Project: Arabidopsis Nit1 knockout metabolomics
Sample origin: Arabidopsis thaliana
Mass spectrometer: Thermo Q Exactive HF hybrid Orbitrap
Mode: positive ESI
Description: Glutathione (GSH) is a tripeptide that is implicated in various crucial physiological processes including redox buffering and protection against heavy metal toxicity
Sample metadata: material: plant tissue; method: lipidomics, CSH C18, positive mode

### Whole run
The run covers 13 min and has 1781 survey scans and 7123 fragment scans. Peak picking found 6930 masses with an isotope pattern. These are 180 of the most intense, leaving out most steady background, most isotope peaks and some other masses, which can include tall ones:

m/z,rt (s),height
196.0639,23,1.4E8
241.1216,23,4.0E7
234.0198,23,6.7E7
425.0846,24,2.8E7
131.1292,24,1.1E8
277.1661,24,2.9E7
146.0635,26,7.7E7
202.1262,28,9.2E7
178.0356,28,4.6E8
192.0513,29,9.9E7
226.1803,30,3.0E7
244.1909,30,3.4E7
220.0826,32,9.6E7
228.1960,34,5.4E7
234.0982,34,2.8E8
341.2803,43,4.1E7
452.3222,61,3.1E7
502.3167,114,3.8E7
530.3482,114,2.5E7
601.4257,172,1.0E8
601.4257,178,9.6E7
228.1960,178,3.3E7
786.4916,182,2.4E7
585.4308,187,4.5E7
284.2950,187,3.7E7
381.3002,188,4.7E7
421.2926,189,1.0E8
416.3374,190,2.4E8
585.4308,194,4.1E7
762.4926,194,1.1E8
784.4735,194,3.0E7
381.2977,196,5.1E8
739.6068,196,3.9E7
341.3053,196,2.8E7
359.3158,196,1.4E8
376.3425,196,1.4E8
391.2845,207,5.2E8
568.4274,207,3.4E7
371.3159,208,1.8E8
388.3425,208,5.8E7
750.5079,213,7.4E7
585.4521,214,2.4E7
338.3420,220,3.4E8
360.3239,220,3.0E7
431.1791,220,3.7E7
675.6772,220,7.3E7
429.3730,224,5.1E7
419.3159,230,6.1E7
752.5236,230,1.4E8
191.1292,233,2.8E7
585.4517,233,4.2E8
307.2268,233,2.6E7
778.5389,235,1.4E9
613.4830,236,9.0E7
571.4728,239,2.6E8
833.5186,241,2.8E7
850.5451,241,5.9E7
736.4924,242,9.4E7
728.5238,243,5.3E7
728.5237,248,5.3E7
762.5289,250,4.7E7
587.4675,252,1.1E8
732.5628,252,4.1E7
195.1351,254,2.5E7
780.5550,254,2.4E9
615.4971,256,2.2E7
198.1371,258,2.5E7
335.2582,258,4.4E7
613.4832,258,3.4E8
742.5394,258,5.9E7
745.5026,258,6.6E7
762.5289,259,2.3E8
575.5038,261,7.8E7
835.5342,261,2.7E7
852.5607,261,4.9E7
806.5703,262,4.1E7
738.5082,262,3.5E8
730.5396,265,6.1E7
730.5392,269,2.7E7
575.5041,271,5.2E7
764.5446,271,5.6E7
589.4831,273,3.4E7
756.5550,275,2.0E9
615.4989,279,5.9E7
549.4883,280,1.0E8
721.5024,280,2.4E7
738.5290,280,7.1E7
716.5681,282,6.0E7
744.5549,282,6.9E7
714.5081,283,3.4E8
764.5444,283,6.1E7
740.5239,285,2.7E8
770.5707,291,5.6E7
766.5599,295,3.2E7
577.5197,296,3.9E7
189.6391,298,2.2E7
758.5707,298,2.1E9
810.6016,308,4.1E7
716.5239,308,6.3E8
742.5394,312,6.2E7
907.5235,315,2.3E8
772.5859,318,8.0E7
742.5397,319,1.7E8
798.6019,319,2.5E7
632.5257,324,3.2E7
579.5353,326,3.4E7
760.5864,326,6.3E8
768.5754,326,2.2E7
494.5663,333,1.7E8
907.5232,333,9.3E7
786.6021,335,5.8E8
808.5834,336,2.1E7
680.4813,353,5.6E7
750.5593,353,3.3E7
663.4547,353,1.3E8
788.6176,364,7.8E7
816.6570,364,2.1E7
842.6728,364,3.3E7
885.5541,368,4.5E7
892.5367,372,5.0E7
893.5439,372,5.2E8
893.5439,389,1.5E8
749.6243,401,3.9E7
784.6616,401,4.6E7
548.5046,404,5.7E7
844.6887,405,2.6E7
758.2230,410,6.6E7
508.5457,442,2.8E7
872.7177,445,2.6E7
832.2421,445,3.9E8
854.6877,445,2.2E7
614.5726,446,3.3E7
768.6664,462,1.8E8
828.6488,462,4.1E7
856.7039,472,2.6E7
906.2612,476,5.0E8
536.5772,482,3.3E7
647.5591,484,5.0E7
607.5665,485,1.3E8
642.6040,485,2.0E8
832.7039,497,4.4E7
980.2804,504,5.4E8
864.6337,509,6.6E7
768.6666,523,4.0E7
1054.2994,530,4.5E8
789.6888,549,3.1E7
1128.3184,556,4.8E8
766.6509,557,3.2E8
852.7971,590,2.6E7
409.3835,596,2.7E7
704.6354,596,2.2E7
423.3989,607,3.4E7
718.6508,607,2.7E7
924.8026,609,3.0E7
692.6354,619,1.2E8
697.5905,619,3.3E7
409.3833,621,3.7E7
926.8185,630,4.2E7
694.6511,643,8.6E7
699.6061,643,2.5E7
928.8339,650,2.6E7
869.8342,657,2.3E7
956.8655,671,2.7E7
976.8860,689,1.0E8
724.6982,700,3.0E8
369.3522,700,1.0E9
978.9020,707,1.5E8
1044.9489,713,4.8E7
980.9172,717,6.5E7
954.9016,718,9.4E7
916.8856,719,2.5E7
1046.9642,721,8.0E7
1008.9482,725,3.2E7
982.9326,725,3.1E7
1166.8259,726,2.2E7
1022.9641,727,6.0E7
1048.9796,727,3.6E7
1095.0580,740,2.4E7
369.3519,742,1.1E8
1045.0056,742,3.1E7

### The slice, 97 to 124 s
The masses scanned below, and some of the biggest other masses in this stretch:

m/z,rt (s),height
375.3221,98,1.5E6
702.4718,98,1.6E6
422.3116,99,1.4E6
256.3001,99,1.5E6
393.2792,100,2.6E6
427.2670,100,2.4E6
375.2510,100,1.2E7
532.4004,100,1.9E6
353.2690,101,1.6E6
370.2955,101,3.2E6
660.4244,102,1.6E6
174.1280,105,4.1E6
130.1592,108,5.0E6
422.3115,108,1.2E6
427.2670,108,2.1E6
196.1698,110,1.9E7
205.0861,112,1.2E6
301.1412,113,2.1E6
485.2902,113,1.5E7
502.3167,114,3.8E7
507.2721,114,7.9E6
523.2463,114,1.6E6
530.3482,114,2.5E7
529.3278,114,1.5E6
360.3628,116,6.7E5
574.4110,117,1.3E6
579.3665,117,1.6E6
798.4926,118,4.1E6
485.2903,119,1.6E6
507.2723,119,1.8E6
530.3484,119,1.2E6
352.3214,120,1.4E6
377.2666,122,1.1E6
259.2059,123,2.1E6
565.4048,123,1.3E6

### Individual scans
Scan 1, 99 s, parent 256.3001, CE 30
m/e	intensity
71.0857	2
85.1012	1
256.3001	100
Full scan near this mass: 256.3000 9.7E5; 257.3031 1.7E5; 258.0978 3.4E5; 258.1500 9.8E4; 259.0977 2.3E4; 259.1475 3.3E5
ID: The ion is C17H38N+. Class: Organonitrogen compounds.
Peaks: 71.0857 = C5H11+ (loss of C12H27N) | 85.1012 = C6H13+ (loss of C11H25N) | 256.3001 = C17H38N+ (precursor)

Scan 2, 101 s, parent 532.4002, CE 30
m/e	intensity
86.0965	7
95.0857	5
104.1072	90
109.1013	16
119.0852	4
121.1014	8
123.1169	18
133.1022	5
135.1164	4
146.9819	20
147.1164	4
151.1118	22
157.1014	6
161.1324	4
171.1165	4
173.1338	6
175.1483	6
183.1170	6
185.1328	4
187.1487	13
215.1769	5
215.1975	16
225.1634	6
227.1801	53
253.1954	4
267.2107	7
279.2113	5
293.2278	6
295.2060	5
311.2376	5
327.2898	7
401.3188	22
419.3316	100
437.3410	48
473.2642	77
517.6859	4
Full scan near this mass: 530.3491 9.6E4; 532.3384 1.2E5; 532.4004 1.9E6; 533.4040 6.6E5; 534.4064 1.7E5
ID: The ion is C32H54NO5+.
Peaks: 95.0857 = C7H11+ | 109.1013 = C8H13+ | 123.1169 = C9H15+ | 133.1022 = C10H13+ | 147.1164 = C11H15+ | 151.1118 = C10H15O+ | 157.1014 = C12H13+ | 175.1483 = C13H19+ | 183.1170 = C14H15+ | 185.1328 = C14H17+ | 187.1487 = C14H19+ | 225.1634 = C17H21+ | 227.1801 = C17H23+ | 253.1954 = C19H25+ | 267.2107 = C20H27+ | 279.2113 = C21H27+ | 311.2376 = C22H31O+ | 327.2898 = C20H39O3+ | 419.3316 = C30H43O+ | 437.3410 = C30H45O2+

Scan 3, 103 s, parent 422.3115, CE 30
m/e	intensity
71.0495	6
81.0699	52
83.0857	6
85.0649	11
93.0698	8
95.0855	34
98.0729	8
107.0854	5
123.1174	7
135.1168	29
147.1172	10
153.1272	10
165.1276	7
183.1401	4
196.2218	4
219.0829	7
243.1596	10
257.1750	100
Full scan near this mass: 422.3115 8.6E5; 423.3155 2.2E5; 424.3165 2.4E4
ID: Best ion formula, uncertain: C21H44NO7+. This ion alone may not settle the call.
Peaks: 71.0495 = C4H7O+ | 81.0699 = C6H9+ | 83.0857 = C6H11+ | 85.0649 = C5H9O+ | 93.0698 = C7H9+ | 95.0855 = C7H11+ | 107.0854 = C8H11+ | 123.1174 = C9H15+ | 135.1168 = C10H15+ | 147.1172 = C11H15+ | 153.1272 = C10H17O+ | 165.1276 = C11H17O+

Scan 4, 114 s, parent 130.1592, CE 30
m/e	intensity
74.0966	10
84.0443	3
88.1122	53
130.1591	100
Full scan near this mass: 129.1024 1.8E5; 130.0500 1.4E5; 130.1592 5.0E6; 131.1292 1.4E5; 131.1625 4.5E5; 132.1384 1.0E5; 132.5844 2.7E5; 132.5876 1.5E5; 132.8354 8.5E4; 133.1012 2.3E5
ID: The ion is C8H20N+. Class: Organonitrogen compounds.
Peaks: 74.0966 = C4H12N+ (loss of C4H8) | 88.1122 = C5H14N+ (loss of C3H6) | 130.1591 = C8H20N+ (precursor)

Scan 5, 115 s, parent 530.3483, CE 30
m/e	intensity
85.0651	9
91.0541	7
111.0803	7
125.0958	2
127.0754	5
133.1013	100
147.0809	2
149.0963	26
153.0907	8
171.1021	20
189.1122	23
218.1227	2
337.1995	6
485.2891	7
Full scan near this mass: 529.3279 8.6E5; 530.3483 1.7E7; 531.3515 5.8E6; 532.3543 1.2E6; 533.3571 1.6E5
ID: The ion is C31H48NO6+. Class: Benzene and substituted derivatives.
Peaks: 85.0651 = C5H9O+ | 91.0541 = C7H7+ | 111.0803 = C7H11O+ | 127.0754 = C7H11O2+ | 133.1013 = C10H13+ | 149.0963 = C10H13O+ | 153.0907 = C9H13O2+ | 171.1021 = C9H15O3+ | 189.1122 = C9H17O4+ | 485.2891 = C29H41O6+ (loss of C2H7N)

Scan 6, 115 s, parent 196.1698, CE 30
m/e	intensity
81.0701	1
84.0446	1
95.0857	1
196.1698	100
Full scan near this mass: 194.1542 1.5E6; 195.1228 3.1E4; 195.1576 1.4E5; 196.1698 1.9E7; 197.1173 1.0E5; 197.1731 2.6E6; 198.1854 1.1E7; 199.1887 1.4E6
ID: The ion is C12H22NO+.
Peaks: 81.0701 = C6H9+ (loss of C6H13NO) | 84.0446 = C4H6NO+ (loss of C8H16) | 95.0857 = C7H11+ (loss of C5H11NO) | 196.1698 = C12H22NO+ (precursor)

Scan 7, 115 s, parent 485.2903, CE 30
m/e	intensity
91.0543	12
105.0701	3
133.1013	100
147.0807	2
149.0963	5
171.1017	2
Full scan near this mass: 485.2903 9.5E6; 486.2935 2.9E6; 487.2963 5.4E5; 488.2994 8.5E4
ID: [M+H]+ of C29H40O6; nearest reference CCCc1ccc(C2OC(C(O)CO)C3OC(c4ccc(CCC)cc4)OC(CCC)C3O2)cc1, or a close isomer. Belongs to Benzenoids > Benzene and substituted derivatives.
Peaks: 91.0543 = C7H7+ | 105.0701 = C8H9+ | 133.1013 = C10H13+ | 147.0807 = C10H11O+ | 149.0963 = C10H13O+

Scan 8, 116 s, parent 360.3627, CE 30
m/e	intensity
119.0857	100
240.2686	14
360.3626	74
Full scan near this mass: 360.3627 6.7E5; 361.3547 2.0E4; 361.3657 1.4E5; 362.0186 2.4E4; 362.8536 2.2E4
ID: The ion is C25H46N+. Class: Benzene and substituted derivatives.
Peaks: 119.0857 = C9H11+ | 240.2686 = C16H34N+ (loss of C9H12) | 360.3626 = C25H46N+ (precursor)

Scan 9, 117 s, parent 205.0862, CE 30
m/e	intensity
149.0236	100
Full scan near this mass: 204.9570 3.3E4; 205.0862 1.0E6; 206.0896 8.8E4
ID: The ion is C12H13O3+. Possibly formed in the source.
Peaks: 149.0236 = C8H5O3+ (loss of C4H8)

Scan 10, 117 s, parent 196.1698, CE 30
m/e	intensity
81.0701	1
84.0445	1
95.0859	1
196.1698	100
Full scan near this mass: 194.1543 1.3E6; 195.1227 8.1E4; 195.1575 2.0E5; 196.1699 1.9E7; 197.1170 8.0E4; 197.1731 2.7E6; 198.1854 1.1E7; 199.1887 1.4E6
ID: The ion is C12H22NO+.
Peaks: 81.0701 = C6H9+ (loss of C6H13NO) | 84.0445 = C4H6NO+ (loss of C8H16) | 95.0859 = C7H11+ (loss of C5H11NO) | 196.1698 = C12H22NO+ (precursor)

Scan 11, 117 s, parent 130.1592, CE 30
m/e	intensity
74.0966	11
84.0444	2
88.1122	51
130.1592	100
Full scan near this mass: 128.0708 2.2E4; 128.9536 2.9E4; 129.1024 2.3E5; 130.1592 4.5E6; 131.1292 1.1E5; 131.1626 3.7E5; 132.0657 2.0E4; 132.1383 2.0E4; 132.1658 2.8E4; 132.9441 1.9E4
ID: The ion is C8H20N+. Class: Organonitrogen compounds.
Peaks: 74.0966 = C4H12N+ (loss of C4H8) | 88.1122 = C5H14N+ (loss of C3H6) | 130.1592 = C8H20N+ (precursor)

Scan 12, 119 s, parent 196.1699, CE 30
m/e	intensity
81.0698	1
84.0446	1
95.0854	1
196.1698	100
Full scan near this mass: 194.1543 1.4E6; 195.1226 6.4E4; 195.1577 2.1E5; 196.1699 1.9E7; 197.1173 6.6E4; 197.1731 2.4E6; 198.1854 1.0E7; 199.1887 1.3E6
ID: The ion is C12H22NO+.
Peaks: 81.0698 = C6H9+ (loss of C6H13NO) | 84.0446 = C4H6NO+ (loss of C8H16) | 95.0854 = C7H11+ (loss of C5H11NO) | 196.1698 = C12H22NO+ (precursor)

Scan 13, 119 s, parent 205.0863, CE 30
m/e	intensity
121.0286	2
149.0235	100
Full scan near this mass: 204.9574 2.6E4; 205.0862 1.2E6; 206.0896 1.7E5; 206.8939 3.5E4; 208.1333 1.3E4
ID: The ion is C12H13O3+. Possibly formed in the source.
Peaks: 149.0235 = C8H5O3+ (loss of C4H8)

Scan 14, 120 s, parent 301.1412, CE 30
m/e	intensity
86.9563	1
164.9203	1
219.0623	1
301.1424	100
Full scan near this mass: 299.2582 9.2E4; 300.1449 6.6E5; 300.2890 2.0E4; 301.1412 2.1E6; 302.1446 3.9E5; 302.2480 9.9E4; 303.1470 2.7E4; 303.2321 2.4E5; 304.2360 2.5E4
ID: The ion is C16H22NaO4+.
Peaks: 219.0623 = C10H12NaO4+ (loss of C6H10) | 301.1424 = C16H22NaO4+ (precursor)

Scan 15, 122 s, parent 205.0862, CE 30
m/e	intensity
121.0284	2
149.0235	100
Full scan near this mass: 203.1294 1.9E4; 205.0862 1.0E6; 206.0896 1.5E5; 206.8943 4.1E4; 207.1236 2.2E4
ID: The ion is C12H13O3+. Possibly formed in the source.
Peaks: 149.0235 = C8H5O3+ (loss of C4H8)

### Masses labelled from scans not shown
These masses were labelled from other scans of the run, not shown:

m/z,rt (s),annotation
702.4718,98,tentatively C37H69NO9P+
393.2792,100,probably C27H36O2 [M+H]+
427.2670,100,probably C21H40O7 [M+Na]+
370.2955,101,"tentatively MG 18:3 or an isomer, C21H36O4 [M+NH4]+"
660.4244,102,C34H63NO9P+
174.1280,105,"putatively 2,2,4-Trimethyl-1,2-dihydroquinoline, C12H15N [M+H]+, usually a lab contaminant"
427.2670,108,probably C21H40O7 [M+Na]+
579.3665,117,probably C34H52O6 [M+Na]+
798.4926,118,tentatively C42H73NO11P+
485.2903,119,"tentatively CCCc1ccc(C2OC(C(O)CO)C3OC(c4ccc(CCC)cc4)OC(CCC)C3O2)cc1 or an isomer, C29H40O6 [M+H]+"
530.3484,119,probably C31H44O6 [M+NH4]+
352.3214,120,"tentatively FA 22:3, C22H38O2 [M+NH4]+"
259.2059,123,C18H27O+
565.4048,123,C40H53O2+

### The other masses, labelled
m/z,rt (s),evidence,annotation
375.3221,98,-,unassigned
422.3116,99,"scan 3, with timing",probably [M+NH4]+ of the molecule that gives 427.2670 (C21H40O7)
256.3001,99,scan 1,C17H38N+
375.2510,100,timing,probably [M+Na]+ of the molecule that gives 370.2955 (tentatively MG 18:3 or an isomer)
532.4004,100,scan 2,C32H54NO5+
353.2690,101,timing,probably [M+H]+ of the molecule that gives 370.2955 (tentatively MG 18:3 or an isomer)
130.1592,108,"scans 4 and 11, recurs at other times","C8H20N+ (perhaps background, or a peak's tail)"
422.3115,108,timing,probably [M+NH4]+ of the molecule that gives 427.2670 (C21H40O7)
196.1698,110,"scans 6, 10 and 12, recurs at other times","C12H22NO+ (perhaps background, or a peak's tail)"
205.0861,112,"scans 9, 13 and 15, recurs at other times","C12H13O3+ (perhaps background, or a peak's tail)"
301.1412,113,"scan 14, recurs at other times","C16H22NaO4+ (perhaps background, or a peak's tail)"
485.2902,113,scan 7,"tentatively CCCc1ccc(C2OC(C(O)CO)C3OC(c4ccc(CCC)cc4)OC(CCC)C3O2)cc1 or an isomer, C29H40O6 [M+H]+"
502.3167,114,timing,probably [M+NH4]+ of the molecule that gives 485.2902 (C29H40O6)
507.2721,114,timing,probably [M+Na]+ of the molecule that gives 485.2902 (C29H40O6)
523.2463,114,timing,probably [M+K]+ of the molecule that gives 485.2902 (C29H40O6)
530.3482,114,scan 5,C31H48NO6+
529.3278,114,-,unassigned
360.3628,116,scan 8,C25H46N+
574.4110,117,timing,probably [M+NH4]+ of the molecule that gives 579.3665 (C34H52O6)
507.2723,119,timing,probably [M+Na]+ of the molecule that gives 485.2903 (C29H40O6)
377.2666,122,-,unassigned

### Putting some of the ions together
- At 100 s, 2 masses probably come from one molecule, C21H40O7: 427.2670 [M+Na]+ and 422.3116 [M+NH4]+.
- At 101 s, 3 masses probably come from one molecule, tentatively MG 18:3 or an isomer (C21H36O4): 370.2955 [M+NH4]+, 353.2690 [M+H]+ and 375.2510 [M+Na]+.
- At 108 s, 2 masses probably come from one molecule, C21H40O7: 427.2670 [M+Na]+ and 422.3115 [M+NH4]+.
- At 113 s, 4 masses probably come from one molecule, tentatively CCCc1ccc(C2OC(C(O)CO)C3OC(c4ccc(CCC)cc4)OC(CCC)C3O2)cc1 or an isomer (C29H40O6): 485.2902 [M+H]+, 507.2721 [M+Na]+, 502.3167 [M+NH4]+ and 523.2463 [M+K]+.
- At 117 s, 2 masses probably come from one molecule, C34H52O6: 579.3665 [M+Na]+ and 574.4110 [M+NH4]+.
- At 119 s, 2 masses probably come from one molecule, tentatively CCCc1ccc(C2OC(C(O)CO)C3OC(c4ccc(CCC)cc4)OC(CCC)C3O2)cc1 or an isomer (C29H40O6): 485.2903 [M+H]+ and 507.2723 [M+Na]+.